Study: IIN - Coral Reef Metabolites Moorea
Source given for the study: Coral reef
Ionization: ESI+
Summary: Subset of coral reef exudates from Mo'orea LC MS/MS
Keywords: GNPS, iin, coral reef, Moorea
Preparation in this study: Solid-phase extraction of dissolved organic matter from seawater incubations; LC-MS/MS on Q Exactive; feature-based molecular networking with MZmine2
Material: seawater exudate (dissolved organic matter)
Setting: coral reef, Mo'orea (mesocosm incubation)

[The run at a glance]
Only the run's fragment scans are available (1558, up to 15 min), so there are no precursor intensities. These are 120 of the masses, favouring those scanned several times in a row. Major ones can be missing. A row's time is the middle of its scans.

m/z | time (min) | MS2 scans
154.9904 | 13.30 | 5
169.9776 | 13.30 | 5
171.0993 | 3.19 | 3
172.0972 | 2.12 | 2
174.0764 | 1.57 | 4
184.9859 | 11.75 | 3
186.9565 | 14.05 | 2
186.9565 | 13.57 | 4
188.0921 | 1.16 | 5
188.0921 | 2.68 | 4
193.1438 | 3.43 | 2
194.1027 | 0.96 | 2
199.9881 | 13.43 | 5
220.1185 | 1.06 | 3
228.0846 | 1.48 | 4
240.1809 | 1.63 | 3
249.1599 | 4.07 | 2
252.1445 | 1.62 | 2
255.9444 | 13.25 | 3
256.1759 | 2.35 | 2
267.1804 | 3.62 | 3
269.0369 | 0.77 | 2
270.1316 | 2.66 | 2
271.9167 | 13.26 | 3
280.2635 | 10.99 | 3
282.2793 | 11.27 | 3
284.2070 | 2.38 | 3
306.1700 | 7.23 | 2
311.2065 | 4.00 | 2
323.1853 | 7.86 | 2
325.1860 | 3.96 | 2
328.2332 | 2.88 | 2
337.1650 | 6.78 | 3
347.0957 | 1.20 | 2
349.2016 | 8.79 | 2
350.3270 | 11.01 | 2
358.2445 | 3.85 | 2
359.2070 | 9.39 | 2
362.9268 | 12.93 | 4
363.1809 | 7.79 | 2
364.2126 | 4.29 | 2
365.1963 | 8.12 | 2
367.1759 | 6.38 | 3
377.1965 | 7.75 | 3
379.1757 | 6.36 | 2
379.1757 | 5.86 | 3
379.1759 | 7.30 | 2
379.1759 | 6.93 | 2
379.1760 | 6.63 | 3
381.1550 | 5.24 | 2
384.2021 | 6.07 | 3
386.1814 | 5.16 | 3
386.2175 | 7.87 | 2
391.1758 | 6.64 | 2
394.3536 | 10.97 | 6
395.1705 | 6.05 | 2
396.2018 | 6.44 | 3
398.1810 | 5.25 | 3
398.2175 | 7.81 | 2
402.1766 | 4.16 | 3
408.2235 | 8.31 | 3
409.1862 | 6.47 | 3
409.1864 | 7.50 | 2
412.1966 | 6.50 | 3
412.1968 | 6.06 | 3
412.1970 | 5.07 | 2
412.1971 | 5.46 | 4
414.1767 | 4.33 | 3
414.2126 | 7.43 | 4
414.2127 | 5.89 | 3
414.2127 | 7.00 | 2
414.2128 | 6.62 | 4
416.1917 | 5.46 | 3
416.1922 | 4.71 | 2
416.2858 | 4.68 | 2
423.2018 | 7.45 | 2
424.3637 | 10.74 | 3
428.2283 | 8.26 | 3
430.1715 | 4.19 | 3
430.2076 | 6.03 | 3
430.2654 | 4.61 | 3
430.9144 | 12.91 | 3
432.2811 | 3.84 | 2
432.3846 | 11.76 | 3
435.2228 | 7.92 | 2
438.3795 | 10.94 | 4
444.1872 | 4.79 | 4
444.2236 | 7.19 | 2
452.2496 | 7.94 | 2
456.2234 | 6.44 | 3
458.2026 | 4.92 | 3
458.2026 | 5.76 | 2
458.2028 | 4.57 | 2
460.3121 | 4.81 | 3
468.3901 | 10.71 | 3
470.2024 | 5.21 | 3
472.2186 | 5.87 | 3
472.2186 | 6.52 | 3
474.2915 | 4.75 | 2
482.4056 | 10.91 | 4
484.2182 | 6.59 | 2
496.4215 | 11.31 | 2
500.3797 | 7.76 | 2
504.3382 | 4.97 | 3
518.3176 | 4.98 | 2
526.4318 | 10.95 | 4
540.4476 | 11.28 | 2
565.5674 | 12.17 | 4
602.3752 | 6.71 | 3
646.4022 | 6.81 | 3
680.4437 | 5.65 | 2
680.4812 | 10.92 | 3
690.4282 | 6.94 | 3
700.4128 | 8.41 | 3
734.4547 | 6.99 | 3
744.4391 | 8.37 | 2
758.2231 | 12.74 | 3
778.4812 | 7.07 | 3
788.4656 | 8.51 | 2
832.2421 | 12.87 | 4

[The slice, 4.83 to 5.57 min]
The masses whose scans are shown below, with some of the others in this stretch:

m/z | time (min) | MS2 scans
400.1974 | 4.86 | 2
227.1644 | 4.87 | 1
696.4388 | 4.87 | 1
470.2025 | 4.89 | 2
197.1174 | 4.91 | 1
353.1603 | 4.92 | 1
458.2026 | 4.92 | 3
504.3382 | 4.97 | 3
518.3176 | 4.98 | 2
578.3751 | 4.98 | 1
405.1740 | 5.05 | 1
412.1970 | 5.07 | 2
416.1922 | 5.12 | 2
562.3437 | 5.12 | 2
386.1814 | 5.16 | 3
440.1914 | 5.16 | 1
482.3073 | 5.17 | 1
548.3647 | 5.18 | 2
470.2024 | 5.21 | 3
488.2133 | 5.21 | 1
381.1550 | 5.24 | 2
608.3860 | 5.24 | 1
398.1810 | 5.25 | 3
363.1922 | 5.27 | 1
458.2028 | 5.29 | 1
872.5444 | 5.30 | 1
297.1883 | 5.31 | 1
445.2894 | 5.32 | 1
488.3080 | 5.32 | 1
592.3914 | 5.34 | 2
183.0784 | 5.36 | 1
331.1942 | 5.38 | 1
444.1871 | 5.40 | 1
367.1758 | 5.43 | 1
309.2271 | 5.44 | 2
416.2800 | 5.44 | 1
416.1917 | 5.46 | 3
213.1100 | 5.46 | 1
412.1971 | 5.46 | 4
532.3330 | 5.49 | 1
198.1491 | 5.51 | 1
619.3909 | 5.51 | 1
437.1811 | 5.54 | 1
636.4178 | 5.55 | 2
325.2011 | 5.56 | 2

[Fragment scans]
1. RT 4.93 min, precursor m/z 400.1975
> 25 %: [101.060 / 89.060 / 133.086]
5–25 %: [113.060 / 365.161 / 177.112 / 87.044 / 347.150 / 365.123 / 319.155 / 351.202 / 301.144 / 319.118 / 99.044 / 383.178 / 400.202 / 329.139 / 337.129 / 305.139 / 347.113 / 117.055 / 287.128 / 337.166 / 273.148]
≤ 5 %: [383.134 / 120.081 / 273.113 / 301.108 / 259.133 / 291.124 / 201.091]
Ion C19H30NO8+, likely [M+NH4]+ of C19H26O8; structure open. This scan alone may not settle the call. (p = 0.87).
Fragment ions: m/z 87.044 C4H7O2+; m/z 89.060 C4H9O2+; m/z 99.044 C5H7O2+; m/z 101.060 C5H9O2+; m/z 113.060 C6H9O2+; m/z 117.055 C5H9O3+; m/z 133.086 C6H13O3+; m/z 177.112 C8H17O4+; m/z 201.091 C13H13O2+; m/z 259.133 C16H19O3+; m/z 273.113 C16H17O4+; m/z 287.128 C17H19O4+; m/z 291.124 C16H19O5+; m/z 301.108 C17H17O5+; m/z 301.144 C18H21O4+; m/z 305.139 C17H21O5+; m/z 319.118 C17H19O6+; m/z 319.155 C18H23O5+; m/z 329.139 C19H21O5+; m/z 337.129 C17H21O7+; m/z 337.166 C18H25O6+ (CH5NO2 lost); m/z 347.150 C19H23O6+ (2 H2O + NH3 lost); m/z 365.161 C19H25O7+ (H2O + NH3 lost)

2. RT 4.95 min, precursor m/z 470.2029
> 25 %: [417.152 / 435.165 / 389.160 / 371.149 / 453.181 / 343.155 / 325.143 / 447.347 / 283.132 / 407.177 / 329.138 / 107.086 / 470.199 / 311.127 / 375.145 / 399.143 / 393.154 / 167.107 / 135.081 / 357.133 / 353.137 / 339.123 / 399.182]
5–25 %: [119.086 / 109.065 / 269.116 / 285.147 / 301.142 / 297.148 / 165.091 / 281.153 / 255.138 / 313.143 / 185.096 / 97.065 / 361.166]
Ion C22H32NO10+, likely [M+NH4]+ of C22H28O10; structure open. (p = 0.91).
Fragment ions: m/z 97.065 C6H9O+; m/z 107.086 C8H11+; m/z 109.065 C7H9O+; m/z 119.086 C9H11+; m/z 135.081 C9H11O+; m/z 165.091 C10H13O2+; m/z 167.107 C10H15O2+; m/z 185.096 C13H13O+; m/z 255.138 C17H19O2+; m/z 297.148 C19H21O3+; m/z 311.127 C19H19O4+; m/z 313.143 C19H21O4+; m/z 325.143 C20H21O4+; m/z 329.138 C19H21O5+; m/z 339.123 C20H19O5+; m/z 343.155 C20H23O5+; m/z 357.133 C20H21O6+; m/z 361.166 C20H25O6+; m/z 371.149 C21H23O6+; m/z 375.145 C20H23O7+; m/z 389.160 C21H25O7+; m/z 399.143 C22H23O7+; m/z 435.165 C22H27O9+ (H2O + NH3 lost); m/z 470.199 C22H32NO10+ precursor

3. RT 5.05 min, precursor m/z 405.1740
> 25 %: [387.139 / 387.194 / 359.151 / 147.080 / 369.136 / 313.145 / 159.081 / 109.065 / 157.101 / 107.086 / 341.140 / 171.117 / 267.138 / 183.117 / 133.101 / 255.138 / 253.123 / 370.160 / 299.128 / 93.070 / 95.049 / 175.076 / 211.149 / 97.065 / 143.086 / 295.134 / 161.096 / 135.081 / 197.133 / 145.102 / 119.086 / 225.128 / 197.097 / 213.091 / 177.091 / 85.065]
Low-mass fragments fit 171.117 C13H15+, 157.101 C12H13+, 145.102 C11H13+, 143.086 C11H11+, 135.081 C9H11O+, 133.101 C10H13+, 119.086 C9H11+, 109.065 C7H9O+, 107.086 C8H11+, 97.065 C6H9O+, 95.049 C6H7O+, 93.070 C7H9+, 85.065 C5H9O+.

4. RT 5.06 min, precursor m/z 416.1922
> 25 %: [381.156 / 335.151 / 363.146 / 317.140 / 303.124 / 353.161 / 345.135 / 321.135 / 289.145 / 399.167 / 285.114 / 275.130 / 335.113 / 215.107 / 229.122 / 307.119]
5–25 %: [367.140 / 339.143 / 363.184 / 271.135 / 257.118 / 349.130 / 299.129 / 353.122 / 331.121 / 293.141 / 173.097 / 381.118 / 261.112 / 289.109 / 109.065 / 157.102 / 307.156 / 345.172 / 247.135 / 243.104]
Ion C19H30NO9+, likely [M+NH4]+ of C19H26O9; structure open.

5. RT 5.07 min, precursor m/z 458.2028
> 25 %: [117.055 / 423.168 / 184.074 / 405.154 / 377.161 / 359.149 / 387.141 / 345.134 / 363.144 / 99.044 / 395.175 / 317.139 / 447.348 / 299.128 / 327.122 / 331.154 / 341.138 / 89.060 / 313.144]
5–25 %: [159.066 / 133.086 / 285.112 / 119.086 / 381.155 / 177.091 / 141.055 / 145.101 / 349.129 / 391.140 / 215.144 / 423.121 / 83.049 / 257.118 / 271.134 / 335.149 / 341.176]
Low-mass fragments fit 159.066 C7H11O4+, 145.101 C11H13+, 141.055 C7H9O3+, 133.086 C6H13O3+, 119.086 C9H11+, 117.055 C5H9O3+, 99.044 C5H7O2+, 89.060 C4H9O2+, 83.049 C5H7O+.

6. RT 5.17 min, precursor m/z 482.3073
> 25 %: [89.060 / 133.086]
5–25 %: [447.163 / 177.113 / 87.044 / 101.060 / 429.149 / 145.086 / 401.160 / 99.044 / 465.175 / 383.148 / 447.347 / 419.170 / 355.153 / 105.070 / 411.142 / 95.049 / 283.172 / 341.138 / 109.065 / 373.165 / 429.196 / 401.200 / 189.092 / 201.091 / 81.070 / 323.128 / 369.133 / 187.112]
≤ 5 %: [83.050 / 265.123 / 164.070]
Low-mass fragments fit 145.086 C7H13O3+, 133.086 C6H13O3+, 109.065 C7H9O+, 105.070 C8H9+, 101.060 C5H9O2+, 99.044 C5H7O2+, 95.049 C6H7O+, 89.060 C4H9O2+, 87.044 C4H7O2+, 81.070 C6H9+.

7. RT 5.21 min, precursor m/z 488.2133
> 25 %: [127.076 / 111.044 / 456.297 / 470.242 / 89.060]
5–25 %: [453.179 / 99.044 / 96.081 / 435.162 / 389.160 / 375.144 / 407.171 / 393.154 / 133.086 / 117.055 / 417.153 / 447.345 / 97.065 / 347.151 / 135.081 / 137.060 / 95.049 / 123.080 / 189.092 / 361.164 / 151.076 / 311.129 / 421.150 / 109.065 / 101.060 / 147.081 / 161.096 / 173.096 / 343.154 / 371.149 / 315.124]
Ion formula probably C22H34NO11+. (p = 0.78).
Fragment ions: m/z 89.060 C4H9O2+; m/z 95.049 C6H7O+; m/z 96.081 C6H10N+; m/z 97.065 C6H9O+; m/z 99.044 C5H7O2+; m/z 101.060 C5H9O2+; m/z 109.065 C7H9O+; m/z 111.044 C6H7O2+; m/z 117.055 C5H9O3+; m/z 123.080 C8H11O+; m/z 127.076 C7H11O2+; m/z 133.086 C6H13O3+; m/z 135.081 C9H11O+; m/z 137.060 C8H9O2+; m/z 147.081 C10H11O+; m/z 151.076 C9H11O2+; m/z 161.096 C11H13O+; m/z 173.096 C12H13O+; m/z 189.092 C12H13O2+; m/z 311.129 C19H19O4+; m/z 343.154 C20H23O5+; m/z 361.164 C20H25O6+; m/z 371.149 C21H23O6+; m/z 375.144 C20H23O7+; m/z 389.160 C21H25O7+; m/z 393.154 C20H25O8+; m/z 407.171 C21H27O8+; m/z 421.150 C21H25O9+

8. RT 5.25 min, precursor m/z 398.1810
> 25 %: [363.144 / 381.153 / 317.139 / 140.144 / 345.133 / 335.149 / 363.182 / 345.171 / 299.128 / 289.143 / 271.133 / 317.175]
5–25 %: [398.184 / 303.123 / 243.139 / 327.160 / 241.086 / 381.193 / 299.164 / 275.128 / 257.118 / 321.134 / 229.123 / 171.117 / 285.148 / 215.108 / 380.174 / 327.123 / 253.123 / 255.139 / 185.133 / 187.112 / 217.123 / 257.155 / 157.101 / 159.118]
Ion formula C19H28NO8+; adduct and structure open. (p = 1.00).
Fragment ions: m/z 157.101 C12H13+; m/z 159.118 C12H15+; m/z 171.117 C13H15+; m/z 185.133 C14H17+; m/z 187.112 C13H15O+; m/z 215.108 C14H15O2+; m/z 217.123 C14H17O2+; m/z 229.123 C15H17O2+; m/z 243.139 C16H19O2+; m/z 253.123 C17H17O2+; m/z 255.139 C17H19O2+; m/z 257.118 C16H17O3+; m/z 271.133 C17H19O3+; m/z 275.128 C16H19O4+; m/z 285.148 C18H21O3+; m/z 289.143 C17H21O4+; m/z 299.128 C18H19O4+; m/z 303.123 C17H19O5+; m/z 317.139 C18H21O5+; m/z 321.134 C17H21O6+ (C2H7NO2 lost); m/z 327.123 C19H19O5+; m/z 335.149 C18H23O6+ (CH5NO2 lost); m/z 345.133 C19H21O6+ (2 H2O + NH3 lost); m/z 363.144 C19H23O7+ (H2O + NH3 lost); m/z 398.184 C19H28NO8+ precursor

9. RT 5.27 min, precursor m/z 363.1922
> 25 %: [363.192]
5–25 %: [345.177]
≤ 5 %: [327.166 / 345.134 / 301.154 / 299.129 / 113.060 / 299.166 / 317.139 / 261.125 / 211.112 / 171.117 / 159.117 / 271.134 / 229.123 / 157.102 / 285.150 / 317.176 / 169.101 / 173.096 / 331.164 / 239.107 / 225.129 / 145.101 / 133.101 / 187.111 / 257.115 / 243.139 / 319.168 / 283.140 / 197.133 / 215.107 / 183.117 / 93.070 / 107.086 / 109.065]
Likely calcium adduct ion: CaC13H34NO6Na+. (p = 0.71)

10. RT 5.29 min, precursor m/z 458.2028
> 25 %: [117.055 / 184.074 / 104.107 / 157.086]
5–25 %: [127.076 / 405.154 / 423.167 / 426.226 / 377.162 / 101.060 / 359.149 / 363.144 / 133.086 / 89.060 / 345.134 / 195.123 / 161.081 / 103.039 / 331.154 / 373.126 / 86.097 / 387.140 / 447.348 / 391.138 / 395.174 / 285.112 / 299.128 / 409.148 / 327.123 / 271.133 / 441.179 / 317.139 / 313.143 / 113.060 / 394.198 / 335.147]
Precursor ion composition C21H32NO10+; no structure assigned.
Fragment ions: m/z 89.060 C4H9O2+; m/z 101.060 C5H9O2+; m/z 103.039 C4H7O3+; m/z 113.060 C6H9O2+; m/z 117.055 C5H9O3+; m/z 127.076 C7H11O2+; m/z 133.086 C6H13O3+; m/z 157.086 C8H13O3+; m/z 161.081 C7H13O4+; m/z 195.123 C8H19O5+; m/z 299.128 C18H19O4+; m/z 313.143 C19H21O4+; m/z 317.139 C18H21O5+; m/z 327.123 C19H19O5+; m/z 331.154 C19H23O5+; m/z 345.134 C19H21O6+; m/z 359.149 C20H23O6+; m/z 363.144 C19H23O7+; m/z 391.138 C20H23O8+; m/z 405.154 C21H25O8+ (2 H2O + NH3 lost); m/z 423.167 C21H27O9+ (H2O + NH3 lost)

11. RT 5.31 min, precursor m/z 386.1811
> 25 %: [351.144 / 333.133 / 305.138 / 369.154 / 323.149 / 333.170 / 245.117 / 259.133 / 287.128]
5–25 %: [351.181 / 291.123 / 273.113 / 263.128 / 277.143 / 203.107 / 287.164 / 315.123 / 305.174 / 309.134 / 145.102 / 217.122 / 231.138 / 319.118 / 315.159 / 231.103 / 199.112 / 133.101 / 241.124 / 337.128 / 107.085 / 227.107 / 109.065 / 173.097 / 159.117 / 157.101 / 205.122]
Ion C18H28NO8+, likely [M+NH4]+ of C18H24O8; structure open. (p = 0.97).
Fragment ions: m/z 107.085 C8H11+; m/z 109.065 C7H9O+; m/z 133.101 C10H13+; m/z 145.102 C11H13+; m/z 157.101 C12H13+; m/z 159.117 C12H15+; m/z 173.097 C12H13O+; m/z 199.112 C14H15O+; m/z 203.107 C13H15O2+; m/z 205.122 C13H17O2+; m/z 217.122 C14H17O2+; m/z 227.107 C15H15O2+; m/z 231.138 C15H19O2+; m/z 245.117 C15H17O3+; m/z 259.133 C16H19O3+; m/z 263.128 C15H19O4+; m/z 273.113 C16H17O4+; m/z 277.143 C16H21O4+; m/z 287.128 C17H19O4+; m/z 291.123 C16H19O5+; m/z 305.138 C17H21O5+; m/z 309.134 C16H21O6+ (C2H7NO2 lost); m/z 315.123 C18H19O5+; m/z 319.118 C17H19O6+; m/z 323.149 C17H23O6+ (CH5NO2 lost); m/z 333.133 C18H21O6+ (2 H2O + NH3 lost); m/z 337.128 C17H21O7+; m/z 351.144 C18H23O7+ (H2O + NH3 lost); m/z 369.154 C18H25O8+ (NH3 lost)

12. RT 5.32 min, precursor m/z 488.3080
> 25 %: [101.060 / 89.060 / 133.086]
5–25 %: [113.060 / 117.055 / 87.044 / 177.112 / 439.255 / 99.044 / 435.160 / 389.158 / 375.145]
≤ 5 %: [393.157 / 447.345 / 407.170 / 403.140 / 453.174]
Ion C21H46NO11+, likely [M+NH4]+ of C21H42O11; structure open. (p = 0.93).
Fragment ions: m/z 87.044 C4H7O2+; m/z 89.060 C4H9O2+; m/z 99.044 C5H7O2+; m/z 101.060 C5H9O2+; m/z 113.060 C6H9O2+; m/z 117.055 C5H9O3+; m/z 133.086 C6H13O3+; m/z 177.112 C8H17O4+; m/z 439.255 C20H39O10+

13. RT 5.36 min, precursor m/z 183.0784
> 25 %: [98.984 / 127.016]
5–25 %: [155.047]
[M+H]+ of C6H15O4P: Triethyl phosphate, CCOP(=O)(OCC)OCC. (p = 0.98). Likely class: Organic phosphoric acids and derivatives.
Chance of each structure for C6H15O4P [M+H]+: Triethyl phosphate, CCOP(=O)(OCC)OCC 0.98; none of these 0.02
Fragment ions: m/z 98.984 H4O4P+ (C6H12 lost); m/z 127.016 C2H8O4P+ (C4H8 lost); m/z 155.047 C4H12O4P+ (C2H4 lost)

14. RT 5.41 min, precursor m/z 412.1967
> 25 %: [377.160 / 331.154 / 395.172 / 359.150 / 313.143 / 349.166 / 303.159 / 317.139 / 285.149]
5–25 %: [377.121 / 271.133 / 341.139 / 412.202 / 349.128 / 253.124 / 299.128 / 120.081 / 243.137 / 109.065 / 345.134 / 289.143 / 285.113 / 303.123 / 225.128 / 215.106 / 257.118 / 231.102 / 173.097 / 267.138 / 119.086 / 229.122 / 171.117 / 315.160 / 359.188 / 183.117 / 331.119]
Ion C20H30NO8+, likely [M+NH4]+ of C20H26O8; structure open. (p = 0.96).
Fragment ions: m/z 109.065 C7H9O+; m/z 119.086 C9H11+; m/z 171.117 C13H15+; m/z 173.097 C12H13O+; m/z 183.117 C14H15+; m/z 215.106 C14H15O2+; m/z 225.128 C16H17O+; m/z 229.122 C15H17O2+; m/z 231.102 C14H15O3+; m/z 243.137 C16H19O2+; m/z 253.124 C17H17O2+; m/z 267.138 C18H19O2+; m/z 271.133 C17H19O3+; m/z 285.113 C17H17O4+; m/z 285.149 C18H21O3+; m/z 289.143 C17H21O4+; m/z 299.128 C18H19O4+; m/z 303.123 C17H19O5+; m/z 303.159 C18H23O4+; m/z 313.143 C19H21O4+; m/z 315.160 C19H23O4+; m/z 317.139 C18H21O5+; m/z 331.119 C18H19O6+; m/z 331.154 C19H23O5+; m/z 341.139 C20H21O5+; m/z 345.134 C19H21O6+; m/z 349.128 C18H21O7+; m/z 349.166 C19H25O6+ (CH5NO2 lost); m/z 359.150 C20H23O6+ (2 H2O + NH3 lost); m/z 377.160 C20H25O7+ (H2O + NH3 lost)

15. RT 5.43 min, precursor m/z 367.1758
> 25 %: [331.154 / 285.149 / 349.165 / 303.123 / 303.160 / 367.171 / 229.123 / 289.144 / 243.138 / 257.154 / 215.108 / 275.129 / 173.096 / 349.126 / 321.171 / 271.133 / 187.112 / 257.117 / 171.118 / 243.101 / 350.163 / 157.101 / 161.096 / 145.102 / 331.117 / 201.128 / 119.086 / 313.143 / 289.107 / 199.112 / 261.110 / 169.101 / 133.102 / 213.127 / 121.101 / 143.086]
Ion C19H27O7+, likely [M+H]+ of C19H26O7; structure open. (p = 0.97).
Fragment ions: m/z 119.086 C9H11+; m/z 121.101 C9H13+; m/z 133.102 C10H13+; m/z 143.086 C11H11+; m/z 145.102 C11H13+; m/z 157.101 C12H13+; m/z 161.096 C11H13O+; m/z 169.101 C13H13+; m/z 171.118 C13H15+; m/z 173.096 C12H13O+; m/z 187.112 C13H15O+; m/z 199.112 C14H15O+; m/z 201.128 C14H17O+; m/z 213.127 C15H17O+; m/z 215.108 C14H15O2+; m/z 229.123 C15H17O2+; m/z 243.138 C16H19O2+; m/z 257.117 C16H17O3+; m/z 257.154 C17H21O2+; m/z 271.133 C17H19O3+; m/z 275.129 C16H19O4+ (C3H8O3 lost); m/z 285.149 C18H21O3+; m/z 289.107 C16H17O5+; m/z 289.144 C17H21O4+ (C2H6O3 lost); m/z 303.123 C17H19O5+; m/z 303.160 C18H23O4+ (CH2O2 + H2O lost); m/z 313.143 C19H21O4+ (3 H2O lost); m/z 321.171 C18H25O5+ (CH2O2 lost); m/z 331.154 C19H23O5+ (2 H2O lost); m/z 349.165 C19H25O6+ (H2O lost)

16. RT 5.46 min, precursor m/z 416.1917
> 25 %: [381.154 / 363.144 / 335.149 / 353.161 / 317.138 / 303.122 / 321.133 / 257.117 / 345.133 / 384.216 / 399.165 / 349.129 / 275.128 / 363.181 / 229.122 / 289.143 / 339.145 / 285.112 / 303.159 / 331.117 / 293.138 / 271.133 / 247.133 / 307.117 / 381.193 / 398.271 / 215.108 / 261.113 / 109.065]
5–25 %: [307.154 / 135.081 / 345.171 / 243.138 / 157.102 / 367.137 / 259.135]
Ion C19H30NO9+, likely [M+NH4]+ of C19H26O9; structure open. (p = 0.88).
Fragment ions: m/z 109.065 C7H9O+; m/z 135.081 C9H11O+; m/z 157.102 C12H13+; m/z 215.108 C14H15O2+; m/z 243.138 C16H19O2+; m/z 247.133 C15H19O3+; m/z 257.117 C16H17O3+; m/z 271.133 C17H19O3+; m/z 275.128 C16H19O4+; m/z 285.112 C17H17O4+; m/z 289.143 C17H21O4+; m/z 293.138 C16H21O5+; m/z 303.122 C17H19O5+; m/z 303.159 C18H23O4+; m/z 307.117 C16H19O6+; m/z 307.154 C17H23O5+; m/z 317.138 C18H21O5+; m/z 321.133 C17H21O6+; m/z 331.117 C18H19O6+; m/z 335.149 C18H23O6+; m/z 339.145 C17H23O7+ (C2H7NO2 lost); m/z 345.133 C19H21O6+; m/z 349.129 C18H21O7+; m/z 353.161 C18H25O7+ (CH5NO2 lost); m/z 363.144 C19H23O7+ (2 H2O + NH3 lost); m/z 381.154 C19H25O8+ (H2O + NH3 lost); m/z 399.165 C19H27O9+ (NH3 lost)

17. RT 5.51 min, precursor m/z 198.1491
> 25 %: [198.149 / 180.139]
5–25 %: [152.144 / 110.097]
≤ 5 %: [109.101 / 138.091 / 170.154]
Ion formula C11H20NO2+; adduct and structure open. (p = 1.00).
Fragment ions: m/z 109.101 C8H13+ (C3H7NO2 lost); m/z 110.097 C7H12N+ (C4H8O2 lost); m/z 138.091 C8H12NO+ (C3H8O lost); m/z 152.144 C10H18N+ (CH2O2 lost); m/z 170.154 C10H20NO+ (CO lost); m/z 180.139 C11H18NO+ (H2O lost); m/z 198.149 C11H20NO2+ precursor

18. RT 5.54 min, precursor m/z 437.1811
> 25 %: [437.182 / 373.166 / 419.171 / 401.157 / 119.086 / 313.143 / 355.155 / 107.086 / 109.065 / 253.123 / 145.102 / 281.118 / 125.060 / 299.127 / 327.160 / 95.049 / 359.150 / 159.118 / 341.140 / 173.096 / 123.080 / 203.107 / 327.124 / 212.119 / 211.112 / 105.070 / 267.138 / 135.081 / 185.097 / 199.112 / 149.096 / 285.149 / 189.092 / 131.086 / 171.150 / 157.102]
Ion C22H29O9+, likely [M+H]+ of C22H28O9; structure open. (p = 0.83).
Chance of each structure for C22H28O9 [M+H]+: holocanthone, CC(=O)OC1C(=O)OC2CC3C(C)=CC(=O)C(O)C3(C)C3C4(O)OCC23C1C(C)C4O 0.15; none of these 0.85
Fragment ions: m/z 95.049 C6H7O+; m/z 105.070 C8H9+; m/z 107.086 C8H11+; m/z 109.065 C7H9O+; m/z 119.086 C9H11+; m/z 123.080 C8H11O+; m/z 125.060 C7H9O2+; m/z 131.086 C10H11+; m/z 135.081 C9H11O+; m/z 145.102 C11H13+; m/z 149.096 C10H13O+; m/z 157.102 C12H13+; m/z 159.118 C12H15+; m/z 173.096 C12H13O+; m/z 185.097 C13H13O+; m/z 189.092 C12H13O2+; m/z 199.112 C14H15O+; m/z 203.107 C13H15O2+; m/z 211.112 C15H15O+; m/z 212.119 C15H16O+•; m/z 253.123 C17H17O2+; m/z 267.138 C18H19O2+; m/z 285.149 C18H21O3+; m/z 299.127 C18H19O4+; m/z 313.143 C19H21O4+; m/z 327.124 C19H19O5+; m/z 327.160 C20H23O4+; m/z 355.155 C21H23O5+; m/z 359.150 C20H23O6+ (C2H6O3 lost); m/z 373.166 C21H25O6+ (CH2O2 + H2O lost); m/z 419.171 C22H27O8+ (H2O lost); m/z 437.182 C22H29O9+ precursor

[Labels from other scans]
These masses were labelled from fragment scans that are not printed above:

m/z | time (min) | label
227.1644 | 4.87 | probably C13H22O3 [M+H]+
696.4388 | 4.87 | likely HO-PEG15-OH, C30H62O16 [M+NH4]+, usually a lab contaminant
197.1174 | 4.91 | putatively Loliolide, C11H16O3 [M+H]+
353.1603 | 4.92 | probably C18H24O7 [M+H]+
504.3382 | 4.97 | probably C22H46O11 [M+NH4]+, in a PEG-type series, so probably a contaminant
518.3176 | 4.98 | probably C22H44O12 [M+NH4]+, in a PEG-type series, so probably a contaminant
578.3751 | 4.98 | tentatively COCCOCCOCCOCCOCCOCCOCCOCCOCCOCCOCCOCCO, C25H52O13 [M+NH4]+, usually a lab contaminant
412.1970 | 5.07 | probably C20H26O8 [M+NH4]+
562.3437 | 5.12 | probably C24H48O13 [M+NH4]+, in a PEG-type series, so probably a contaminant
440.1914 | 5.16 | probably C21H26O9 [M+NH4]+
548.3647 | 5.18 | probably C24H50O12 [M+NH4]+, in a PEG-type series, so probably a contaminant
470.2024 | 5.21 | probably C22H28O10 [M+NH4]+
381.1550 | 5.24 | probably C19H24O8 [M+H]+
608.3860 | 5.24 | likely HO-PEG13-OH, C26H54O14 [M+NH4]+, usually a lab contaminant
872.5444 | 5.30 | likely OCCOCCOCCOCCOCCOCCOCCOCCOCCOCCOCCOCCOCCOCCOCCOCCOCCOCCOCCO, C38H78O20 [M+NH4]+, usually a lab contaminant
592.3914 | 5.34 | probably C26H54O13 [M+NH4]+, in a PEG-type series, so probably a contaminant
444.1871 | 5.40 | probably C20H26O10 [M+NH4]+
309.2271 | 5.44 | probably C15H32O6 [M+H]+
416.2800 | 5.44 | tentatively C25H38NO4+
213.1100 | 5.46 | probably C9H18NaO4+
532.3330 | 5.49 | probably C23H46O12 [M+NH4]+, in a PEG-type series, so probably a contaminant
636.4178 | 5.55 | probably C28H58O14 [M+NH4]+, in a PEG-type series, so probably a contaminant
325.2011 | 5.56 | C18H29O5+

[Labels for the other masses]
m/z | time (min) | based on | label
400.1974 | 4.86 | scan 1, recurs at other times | probably C19H26O8 [M+NH4]+ (perhaps background, or a peak's tail)
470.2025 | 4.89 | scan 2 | probably C22H28O10 [M+NH4]+
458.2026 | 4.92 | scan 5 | not assigned
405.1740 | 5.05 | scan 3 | not assigned
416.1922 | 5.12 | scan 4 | probably C19H26O9 [M+NH4]+
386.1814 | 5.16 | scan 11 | probably C18H24O8 [M+NH4]+
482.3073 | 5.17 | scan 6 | not assigned
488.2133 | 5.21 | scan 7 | tentatively C22H34NO11+
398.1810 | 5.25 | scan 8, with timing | probably [M+NH4]+ of the molecule that gives 381.1550 (C19H24O8)
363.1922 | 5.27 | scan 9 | probably a calcium adduct ion
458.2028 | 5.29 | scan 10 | C21H32NO10+
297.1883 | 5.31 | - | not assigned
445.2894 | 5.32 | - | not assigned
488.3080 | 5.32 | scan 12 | probably C21H42O11 [M+NH4]+, in a PEG-type series, so probably a contaminant
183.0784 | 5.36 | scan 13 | Triethyl phosphate, C6H15O4P [M+H]+, usually a lab contaminant
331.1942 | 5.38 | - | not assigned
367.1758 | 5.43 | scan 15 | probably C19H26O7 [M+H]+
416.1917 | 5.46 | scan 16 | probably C19H26O9 [M+NH4]+
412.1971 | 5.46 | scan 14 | probably C20H26O8 [M+NH4]+
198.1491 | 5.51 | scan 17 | C11H20NO2+
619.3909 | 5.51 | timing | probably [M+H]+ of the molecule that gives 636.4178 (C28H58O14), in a PEG-type series, so probably a contaminant
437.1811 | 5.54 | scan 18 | probably C22H28O9 [M+H]+

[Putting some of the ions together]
- At 5.24 min, 2 masses probably come from one molecule, C19H24O8: 381.1550 [M+H]+ and 398.1810 [M+NH4]+.
- At 5.55 min, 2 masses probably come from one molecule, C28H58O14, in a PEG-type series, so probably a contaminant: 636.4178 [M+NH4]+ and 619.3909 [M+H]+.